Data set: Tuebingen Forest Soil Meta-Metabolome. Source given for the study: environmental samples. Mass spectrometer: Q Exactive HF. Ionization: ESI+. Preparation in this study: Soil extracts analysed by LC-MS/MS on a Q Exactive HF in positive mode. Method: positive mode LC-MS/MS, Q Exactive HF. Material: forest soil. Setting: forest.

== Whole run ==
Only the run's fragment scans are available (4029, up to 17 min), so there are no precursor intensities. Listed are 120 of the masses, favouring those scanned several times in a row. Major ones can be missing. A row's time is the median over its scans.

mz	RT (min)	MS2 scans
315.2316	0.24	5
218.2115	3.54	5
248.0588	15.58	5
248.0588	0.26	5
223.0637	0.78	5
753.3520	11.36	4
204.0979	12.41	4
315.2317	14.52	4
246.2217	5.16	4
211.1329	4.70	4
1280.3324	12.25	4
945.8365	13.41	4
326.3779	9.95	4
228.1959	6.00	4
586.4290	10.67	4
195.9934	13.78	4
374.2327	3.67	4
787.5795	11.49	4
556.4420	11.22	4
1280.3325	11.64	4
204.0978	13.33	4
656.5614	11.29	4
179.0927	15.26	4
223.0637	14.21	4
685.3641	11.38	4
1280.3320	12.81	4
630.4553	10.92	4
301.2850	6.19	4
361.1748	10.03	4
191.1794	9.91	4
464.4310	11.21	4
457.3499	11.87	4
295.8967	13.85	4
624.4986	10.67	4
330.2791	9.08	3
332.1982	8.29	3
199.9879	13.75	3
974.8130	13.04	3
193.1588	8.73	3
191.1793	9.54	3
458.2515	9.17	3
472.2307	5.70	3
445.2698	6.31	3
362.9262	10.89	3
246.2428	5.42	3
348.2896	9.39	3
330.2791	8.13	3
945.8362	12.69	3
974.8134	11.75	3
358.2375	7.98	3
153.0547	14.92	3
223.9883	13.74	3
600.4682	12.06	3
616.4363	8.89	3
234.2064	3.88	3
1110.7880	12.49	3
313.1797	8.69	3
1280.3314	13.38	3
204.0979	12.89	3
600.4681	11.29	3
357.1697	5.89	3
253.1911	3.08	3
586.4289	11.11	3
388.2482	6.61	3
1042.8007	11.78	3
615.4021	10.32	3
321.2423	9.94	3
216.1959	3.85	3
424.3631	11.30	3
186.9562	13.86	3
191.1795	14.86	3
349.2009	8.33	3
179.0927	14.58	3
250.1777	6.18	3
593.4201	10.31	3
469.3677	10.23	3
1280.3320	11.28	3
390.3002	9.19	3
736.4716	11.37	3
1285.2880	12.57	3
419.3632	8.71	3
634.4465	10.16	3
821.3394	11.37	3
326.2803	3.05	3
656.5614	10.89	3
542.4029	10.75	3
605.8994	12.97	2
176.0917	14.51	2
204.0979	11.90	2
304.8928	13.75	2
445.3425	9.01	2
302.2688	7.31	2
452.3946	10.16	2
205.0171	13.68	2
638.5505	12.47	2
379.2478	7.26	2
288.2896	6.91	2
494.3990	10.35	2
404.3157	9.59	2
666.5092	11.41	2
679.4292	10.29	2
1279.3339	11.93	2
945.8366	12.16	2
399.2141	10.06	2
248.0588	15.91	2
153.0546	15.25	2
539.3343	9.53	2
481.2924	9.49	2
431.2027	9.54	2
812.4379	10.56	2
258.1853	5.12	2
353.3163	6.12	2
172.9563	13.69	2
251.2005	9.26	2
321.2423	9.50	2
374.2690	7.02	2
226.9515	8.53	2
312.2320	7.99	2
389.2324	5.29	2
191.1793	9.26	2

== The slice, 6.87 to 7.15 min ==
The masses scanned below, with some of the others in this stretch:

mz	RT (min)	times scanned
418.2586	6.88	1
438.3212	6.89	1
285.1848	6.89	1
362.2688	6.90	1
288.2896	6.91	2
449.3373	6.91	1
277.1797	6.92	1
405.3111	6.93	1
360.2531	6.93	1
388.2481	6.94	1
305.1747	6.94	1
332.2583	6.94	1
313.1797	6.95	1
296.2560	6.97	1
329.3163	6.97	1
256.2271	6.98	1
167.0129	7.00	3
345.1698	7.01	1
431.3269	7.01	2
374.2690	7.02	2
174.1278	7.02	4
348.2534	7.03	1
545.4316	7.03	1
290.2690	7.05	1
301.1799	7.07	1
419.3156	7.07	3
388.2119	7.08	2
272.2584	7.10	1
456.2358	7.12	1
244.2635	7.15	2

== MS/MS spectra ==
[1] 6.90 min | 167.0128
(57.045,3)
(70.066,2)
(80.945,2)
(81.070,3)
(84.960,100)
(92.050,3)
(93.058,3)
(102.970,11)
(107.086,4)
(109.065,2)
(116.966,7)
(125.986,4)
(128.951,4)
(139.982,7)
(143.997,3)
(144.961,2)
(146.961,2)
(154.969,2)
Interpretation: Reads as inorganic or metal-containing ion.

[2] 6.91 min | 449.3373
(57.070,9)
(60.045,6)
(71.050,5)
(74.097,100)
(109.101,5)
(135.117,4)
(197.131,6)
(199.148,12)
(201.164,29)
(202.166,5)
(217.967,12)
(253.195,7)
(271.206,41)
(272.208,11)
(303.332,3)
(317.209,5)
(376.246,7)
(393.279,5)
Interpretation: Ion formula probably C26H45N2O4+. This ion alone may not settle the call.
Peaks: m/z 57.070 C4H9+; m/z 60.045 C2H6NO+; m/z 71.050 C4H7O+; m/z 74.097 C4H12N+; m/z 109.101 C8H13+; m/z 135.117 C10H15+; m/z 201.164 C15H21+; m/z 271.206 C19H27O+

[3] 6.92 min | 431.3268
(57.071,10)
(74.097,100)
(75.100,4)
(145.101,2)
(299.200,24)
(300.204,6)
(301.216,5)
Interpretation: Formula only (level 4): C26H42N2O3, [M+H]+.
Peaks: m/z 57.071 C4H9+; m/z 74.097 C4H12N+; m/z 299.200 C20H27O2+; m/z 301.216 C20H29O2+

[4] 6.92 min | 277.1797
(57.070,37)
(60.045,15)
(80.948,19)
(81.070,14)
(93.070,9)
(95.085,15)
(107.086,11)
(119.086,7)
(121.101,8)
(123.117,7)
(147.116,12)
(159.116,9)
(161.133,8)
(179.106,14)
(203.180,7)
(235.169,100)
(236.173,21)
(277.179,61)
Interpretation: Precursor loses C2H2O to 235.169. By mass alone: 161.133 C12H17+, 123.117 C9H15+, 119.086 C9H11+, 107.086 C8H11+, 95.085 C7H11+, 93.070 C7H9+, 81.070 C6H9+, 60.045 C2H6NO+, 57.070 C4H9+.

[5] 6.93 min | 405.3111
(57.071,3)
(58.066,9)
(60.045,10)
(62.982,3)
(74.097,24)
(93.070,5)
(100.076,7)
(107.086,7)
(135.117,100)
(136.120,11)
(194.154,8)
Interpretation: Ion formula probably C24H41N2O3+.
Peaks: m/z 58.066 C3H8N+; m/z 60.045 C2H6NO+; m/z 74.097 C4H12N+; m/z 93.070 C7H9+; m/z 100.076 C5H10NO+; m/z 107.086 C8H11+; m/z 135.117 C10H15+; m/z 194.154 C12H20NO+

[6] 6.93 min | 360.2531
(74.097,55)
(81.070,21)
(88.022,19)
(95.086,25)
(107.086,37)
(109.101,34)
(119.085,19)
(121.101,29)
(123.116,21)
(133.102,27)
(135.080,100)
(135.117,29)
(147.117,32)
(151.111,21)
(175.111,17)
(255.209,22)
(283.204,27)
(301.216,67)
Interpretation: Ion C22H34NO3+, likely [M+H]+ of C22H33NO3; structure open. Class: Prenol lipids.
Peaks: m/z 74.097 C4H12N+; m/z 81.070 C6H9+; m/z 95.086 C7H11+; m/z 107.086 C8H11+; m/z 109.101 C8H13+; m/z 119.085 C9H11+; m/z 123.116 C9H15+; m/z 135.080 C9H11O+; m/z 135.117 C10H15+; m/z 147.117 C11H15+; m/z 151.111 C10H15O+; m/z 175.111 C12H15O+

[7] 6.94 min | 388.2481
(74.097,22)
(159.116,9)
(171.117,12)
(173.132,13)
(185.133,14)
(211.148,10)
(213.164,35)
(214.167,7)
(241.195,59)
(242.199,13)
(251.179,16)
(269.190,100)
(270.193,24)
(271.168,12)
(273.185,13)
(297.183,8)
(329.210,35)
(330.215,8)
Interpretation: Ion formula probably C23H34NO4+.
Peaks: m/z 74.097 C4H12N+; m/z 159.116 C12H15+; m/z 171.117 C13H15+; m/z 173.132 C13H17+; m/z 185.133 C14H17+; m/z 211.148 C16H19+; m/z 213.164 C16H21+; m/z 241.195 C18H25+; m/z 251.179 C19H23+; m/z 269.190 C19H25O+; m/z 273.185 C18H25O2+

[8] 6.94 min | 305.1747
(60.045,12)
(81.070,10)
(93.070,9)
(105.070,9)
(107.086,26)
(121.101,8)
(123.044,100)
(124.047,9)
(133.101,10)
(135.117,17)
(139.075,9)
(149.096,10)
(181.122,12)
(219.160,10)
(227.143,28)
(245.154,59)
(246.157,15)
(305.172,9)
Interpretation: Ion C18H25O4+, likely [M+H]+ of C18H24O4; structure open.
Candidates for C18H24O4 [M+H]+, with the chance of each: COC(=O)C1(C)CCCC2(C)C3CCC(=O)C=C3C(=O)CC12 (in silico) (15%); COC(=O)C12CCC3CC(=O)CCC3(C)C1CC=C(C)C2=O (6%); COC(=O)C1(C)CC(=O)C(C)=C1C=CC(C)=CCCC(C)=O (3%); COC(=O)C1(C)CCCC2(C)c3cc(O)c(O)cc3CCC12 (3%); none of these (73%)
Peaks: m/z 81.070 C6H9+; m/z 93.070 C7H9+; m/z 105.070 C8H9+; m/z 107.086 C8H11+; m/z 123.044 C7H7O2+; m/z 135.117 C10H15+; m/z 139.075 C8H11O2+; m/z 149.096 C10H13O+; m/z 181.122 C11H17O2+; m/z 227.143 C16H19O+ loss of C2H6O3; m/z 245.154 C16H21O2+ loss of C2H4O2; m/z 305.172 precursor

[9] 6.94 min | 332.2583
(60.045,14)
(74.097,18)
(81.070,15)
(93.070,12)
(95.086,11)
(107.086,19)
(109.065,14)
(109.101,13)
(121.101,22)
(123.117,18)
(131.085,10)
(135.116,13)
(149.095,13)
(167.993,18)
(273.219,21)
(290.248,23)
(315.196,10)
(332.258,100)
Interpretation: Ion C21H34NO2+, likely [M+H]+ of C21H33NO2; structure open.
Peaks: m/z 60.045 C2H6NO+; m/z 74.097 C4H12N+; m/z 81.070 C6H9+; m/z 93.070 C7H9+; m/z 95.086 C7H11+; m/z 107.086 C8H11+; m/z 109.065 C7H9O+; m/z 109.101 C8H13+; m/z 123.117 C9H15+; m/z 131.085 C10H11+; m/z 135.116 C10H15+; m/z 149.095 C10H13O+; m/z 290.248 C19H32NO+ loss of C2H2O; m/z 332.258 precursor

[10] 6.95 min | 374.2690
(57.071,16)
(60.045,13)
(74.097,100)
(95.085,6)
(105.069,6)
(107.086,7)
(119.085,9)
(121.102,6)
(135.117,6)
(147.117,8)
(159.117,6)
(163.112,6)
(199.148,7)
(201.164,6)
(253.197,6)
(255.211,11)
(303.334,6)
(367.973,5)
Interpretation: Ion C23H36NO3+, likely [M+H]+ of C23H35NO3; structure open.
Candidates for C23H35NO3 [M+H]+, with the chance of each: CC(=O)NC1CCC2C3CC=C4CC(OC(C)=O)CCC4(C)C3CCC12C (17%); CC(=O)OC1CCC2(C)C(CCC3C4CC=C(C(C)=NO)C4(C)CCC32)C1 (11%); CC12CCC(O)CC1CCC1C2CCC2(C)C3CCC12OC1NC(=O)CC13 (4%); CC(=O)N(C(C)=O)C1CCC2(C)C(CCC3C4CCC(=O)C4(C)CCC32)C1 (in silico) (3%); none of these (65%)
Peaks: m/z 57.071 C4H9+; m/z 60.045 C2H6NO+; m/z 74.097 C4H12N+; m/z 95.085 C7H11+; m/z 105.069 C8H9+; m/z 107.086 C8H11+; m/z 119.085 C9H11+; m/z 135.117 C10H15+; m/z 147.117 C11H15+; m/z 159.117 C12H15+; m/z 163.112 C11H15O+; m/z 199.148 C15H19+; m/z 201.164 C15H21+; m/z 255.211 C19H27+

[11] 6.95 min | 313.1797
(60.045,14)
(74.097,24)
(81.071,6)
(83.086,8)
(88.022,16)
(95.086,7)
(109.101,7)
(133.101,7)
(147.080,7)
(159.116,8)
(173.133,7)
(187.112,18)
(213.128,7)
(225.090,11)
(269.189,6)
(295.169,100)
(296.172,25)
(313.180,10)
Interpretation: Composition C20H25O3+; not identified further.

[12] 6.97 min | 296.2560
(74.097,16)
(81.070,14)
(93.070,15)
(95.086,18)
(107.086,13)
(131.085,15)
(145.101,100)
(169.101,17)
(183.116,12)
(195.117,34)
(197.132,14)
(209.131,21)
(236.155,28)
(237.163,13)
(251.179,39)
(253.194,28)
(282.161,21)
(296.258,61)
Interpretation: Composition C16H35NNaO2+; not identified further. This ion alone may not settle the call.

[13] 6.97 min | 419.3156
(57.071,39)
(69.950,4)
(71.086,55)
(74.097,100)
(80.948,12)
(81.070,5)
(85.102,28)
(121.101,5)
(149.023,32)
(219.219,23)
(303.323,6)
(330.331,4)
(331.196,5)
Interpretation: Ion C26H43O4+, likely [M+H]+ of C26H42O4; structure open. Class: Benzene and substituted derivatives.
Peaks: m/z 57.071 C4H9+; m/z 71.086 C5H11+; m/z 81.070 C6H9+; m/z 85.102 C6H13+; m/z 149.023 C8H5O3+

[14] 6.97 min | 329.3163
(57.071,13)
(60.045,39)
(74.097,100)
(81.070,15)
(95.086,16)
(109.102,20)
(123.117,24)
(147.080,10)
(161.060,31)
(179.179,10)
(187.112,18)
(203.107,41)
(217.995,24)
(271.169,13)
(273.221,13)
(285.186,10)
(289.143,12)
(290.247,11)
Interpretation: Ion formula probably C19H41N2O2+. This spectrum alone may not be enough to confirm it.
Peaks: m/z 57.071 C4H9+; m/z 60.045 C2H6NO+; m/z 74.097 C4H12N+; m/z 81.070 C6H9+; m/z 95.086 C7H11+; m/z 109.102 C8H13+; m/z 123.117 C9H15+; m/z 179.179 C13H23+

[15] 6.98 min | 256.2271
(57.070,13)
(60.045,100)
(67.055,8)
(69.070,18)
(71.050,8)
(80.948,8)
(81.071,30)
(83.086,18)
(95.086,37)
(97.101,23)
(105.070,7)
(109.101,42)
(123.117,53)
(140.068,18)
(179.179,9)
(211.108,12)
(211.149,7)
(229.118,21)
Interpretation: Composition C15H30NO2+; not identified further.
Peaks: m/z 57.070 C4H9+; m/z 67.055 C5H7+; m/z 69.070 C5H9+; m/z 71.050 C4H7O+; m/z 81.071 C6H9+; m/z 83.086 C6H11+; m/z 95.086 C7H11+; m/z 97.101 C7H13+; m/z 105.070 C8H9+; m/z 109.101 C8H13+; m/z 123.117 C9H15+; m/z 179.179 C13H23+ loss of C2H7NO2

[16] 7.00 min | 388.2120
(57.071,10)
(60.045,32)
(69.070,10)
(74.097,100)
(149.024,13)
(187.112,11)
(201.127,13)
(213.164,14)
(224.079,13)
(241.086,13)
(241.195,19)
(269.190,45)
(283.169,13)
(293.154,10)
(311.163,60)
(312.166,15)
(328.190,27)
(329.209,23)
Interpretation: Ion formula probably C22H30NO5+.
Peaks: m/z 57.071 C4H9+; m/z 60.045 C2H6NO+; m/z 69.070 C5H9+; m/z 74.097 C4H12N+; m/z 149.024 C8H5O3+; m/z 187.112 C13H15O+; m/z 201.127 C14H17O+; m/z 213.164 C16H21+; m/z 241.086 C15H13O3+; m/z 241.195 C18H25+; m/z 283.169 C19H23O2+; m/z 293.154 C20H21O2+

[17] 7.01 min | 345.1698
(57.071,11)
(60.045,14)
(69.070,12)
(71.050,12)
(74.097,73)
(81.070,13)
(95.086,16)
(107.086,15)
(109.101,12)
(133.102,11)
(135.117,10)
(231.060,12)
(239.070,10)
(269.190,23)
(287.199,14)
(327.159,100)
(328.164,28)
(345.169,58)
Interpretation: Composition C20H25O5+; not identified further.
Peaks: m/z 57.071 C4H9+; m/z 69.070 C5H9+; m/z 71.050 C4H7O+; m/z 81.070 C6H9+; m/z 95.086 C7H11+; m/z 107.086 C8H11+; m/z 109.101 C8H13+; m/z 135.117 C10H15+; m/z 327.159 C20H23O4+ loss of H2O; m/z 345.169 precursor

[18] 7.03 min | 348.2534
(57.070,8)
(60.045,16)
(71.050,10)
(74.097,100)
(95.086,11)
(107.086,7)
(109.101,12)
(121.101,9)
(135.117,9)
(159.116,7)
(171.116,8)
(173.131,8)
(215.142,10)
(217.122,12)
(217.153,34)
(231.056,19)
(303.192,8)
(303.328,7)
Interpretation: Composition C21H34NO3+; not identified further.
Peaks: m/z 57.070 C4H9+; m/z 71.050 C4H7O+; m/z 95.086 C7H11+; m/z 107.086 C8H11+; m/z 109.101 C8H13+; m/z 135.117 C10H15+; m/z 159.116 C12H15+; m/z 217.122 C14H17O2+

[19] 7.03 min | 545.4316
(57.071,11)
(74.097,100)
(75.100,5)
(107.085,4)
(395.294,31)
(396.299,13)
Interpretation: Ion formula probably C33H57N2O4+. This ion alone may not settle the call.
Peaks: m/z 57.071 C4H9+; m/z 74.097 C4H12N+

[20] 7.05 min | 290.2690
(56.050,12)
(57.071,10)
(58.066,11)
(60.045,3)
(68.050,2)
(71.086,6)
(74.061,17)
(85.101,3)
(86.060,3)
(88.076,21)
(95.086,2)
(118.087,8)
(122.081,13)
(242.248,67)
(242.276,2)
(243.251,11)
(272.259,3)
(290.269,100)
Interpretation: Ion C16H36NO3+, likely [M+H]+ of C16H35NO3; structure open.
Candidates for C16H35NO3 [M+H]+, with the chance of each: N,N-bis(2-hydroxyethyl)dodecan-1-amine oxide, CCCCCCCCCCCC[N+]([O-])(CCO)CCO (49%); none of these (51%)
Peaks: m/z 56.050 C3H6N+; m/z 57.071 C4H9+; m/z 58.066 C3H8N+; m/z 60.045 C2H6NO+; m/z 71.086 C5H11+; m/z 74.061 C3H8NO+; m/z 85.101 C6H13+; m/z 86.060 C4H8NO+; m/z 88.076 C4H10NO+; m/z 118.087 C5H12NO2+; m/z 122.081 C4H12NO3+; m/z 242.248 C15H32NO+ loss of CH4O2; m/z 272.259 C16H34NO2+ loss of H2O; m/z 290.269 precursor

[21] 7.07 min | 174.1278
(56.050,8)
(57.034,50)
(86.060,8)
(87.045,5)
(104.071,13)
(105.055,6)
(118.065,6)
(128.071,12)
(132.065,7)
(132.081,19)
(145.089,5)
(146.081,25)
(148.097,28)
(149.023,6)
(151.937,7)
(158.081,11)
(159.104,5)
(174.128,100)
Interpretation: Ion formula probably C12H16N+.

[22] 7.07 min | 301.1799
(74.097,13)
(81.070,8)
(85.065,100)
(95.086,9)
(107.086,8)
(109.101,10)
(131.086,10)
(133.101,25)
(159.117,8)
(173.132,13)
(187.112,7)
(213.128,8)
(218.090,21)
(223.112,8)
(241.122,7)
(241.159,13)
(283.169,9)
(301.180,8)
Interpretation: Composition C19H25O3+; not identified further.
Peaks: m/z 81.070 C6H9+; m/z 85.065 C5H9O+; m/z 95.086 C7H11+; m/z 107.086 C8H11+; m/z 109.101 C8H13+; m/z 131.086 C10H11+; m/z 159.117 C12H15+; m/z 173.132 C13H17+; m/z 187.112 C13H15O+; m/z 213.128 C15H17O+ loss of C4H8O2; m/z 223.112 C16H15O+; m/z 241.122 C16H17O2+ loss of C3H8O; m/z 241.159 C17H21O+ loss of C2H4O2; m/z 301.180 precursor

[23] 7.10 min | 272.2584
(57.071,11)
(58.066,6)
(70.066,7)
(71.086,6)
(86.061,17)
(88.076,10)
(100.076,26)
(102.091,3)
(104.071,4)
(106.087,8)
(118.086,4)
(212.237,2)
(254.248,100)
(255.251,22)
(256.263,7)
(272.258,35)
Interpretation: Ion C16H34NO2+, likely [M+H]+ of C16H33NO2; structure open.
Candidates for C16H33NO2 [M+H]+, with the chance of each: CCCCCCCCCCCCN1CCOC(O)C1 (in silico) (11%); none of these (89%)
Peaks: m/z 57.071 C4H9+; m/z 58.066 C3H8N+; m/z 70.066 C4H8N+; m/z 71.086 C5H11+; m/z 86.061 C4H8NO+; m/z 88.076 C4H10NO+; m/z 100.076 C5H10NO+; m/z 104.071 C4H10NO2+; m/z 106.087 C4H12NO2+; m/z 254.248 C16H32NO+ loss of H2O; m/z 272.258 precursor

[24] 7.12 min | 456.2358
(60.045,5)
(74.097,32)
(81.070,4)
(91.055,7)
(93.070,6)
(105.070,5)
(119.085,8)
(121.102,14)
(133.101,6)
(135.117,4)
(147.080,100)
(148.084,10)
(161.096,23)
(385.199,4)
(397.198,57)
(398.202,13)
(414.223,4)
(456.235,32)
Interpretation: Ion formula probably C24H35NNaO6+. This ion alone may not settle the call.
Peaks: m/z 60.045 C2H6NO+; m/z 74.097 C4H12N+; m/z 91.055 C7H7+; m/z 93.070 C7H9+; m/z 105.070 C8H9+; m/z 119.085 C9H11+; m/z 135.117 C10H15+; m/z 147.080 C10H11O+; m/z 161.096 C11H13O+; m/z 385.199 C21H30NaO5+ loss of C3H5NO; m/z 456.235 precursor

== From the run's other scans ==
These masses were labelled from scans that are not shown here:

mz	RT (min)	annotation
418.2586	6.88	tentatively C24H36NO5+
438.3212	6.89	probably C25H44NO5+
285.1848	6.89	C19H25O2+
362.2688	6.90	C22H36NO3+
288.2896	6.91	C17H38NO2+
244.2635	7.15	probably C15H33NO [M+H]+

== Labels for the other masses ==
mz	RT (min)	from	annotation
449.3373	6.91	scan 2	tentatively C26H45N2O4+
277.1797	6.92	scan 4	unlabelled
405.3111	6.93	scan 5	tentatively C24H41N2O3+
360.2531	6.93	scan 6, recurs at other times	probably C22H33NO3 [M+H]+ (perhaps background, or a peak's tail)
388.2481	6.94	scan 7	tentatively C23H34NO4+
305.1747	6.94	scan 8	probably C18H24O4 [M+H]+
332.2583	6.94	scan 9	probably C21H33NO2 [M+H]+
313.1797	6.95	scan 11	probably C20H25O3+
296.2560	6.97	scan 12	probably C16H35NNaO2+
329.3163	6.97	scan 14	tentatively C19H41N2O2+
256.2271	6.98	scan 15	C15H30NO2+
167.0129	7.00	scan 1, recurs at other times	probably an inorganic or metal-containing ion (perhaps background, or a peak's tail)
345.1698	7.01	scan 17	C20H25O5+
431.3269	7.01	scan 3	probably C26H42N2O3 [M+H]+
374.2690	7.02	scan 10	probably C23H35NO3 [M+H]+
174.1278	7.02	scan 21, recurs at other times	tentatively C12H16N+ (perhaps background, or a peak's tail)
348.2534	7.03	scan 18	C21H34NO3+
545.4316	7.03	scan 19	tentatively C33H57N2O4+
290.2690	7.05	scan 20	probably C16H35NO3 [M+H]+
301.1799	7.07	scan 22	C19H25O3+
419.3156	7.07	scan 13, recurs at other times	probably C26H42O4 [M+H]+ (perhaps background, or a peak's tail)
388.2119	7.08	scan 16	tentatively C22H30NO5+
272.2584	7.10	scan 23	probably C16H33NO2 [M+H]+
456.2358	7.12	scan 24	tentatively C24H35NNaO6+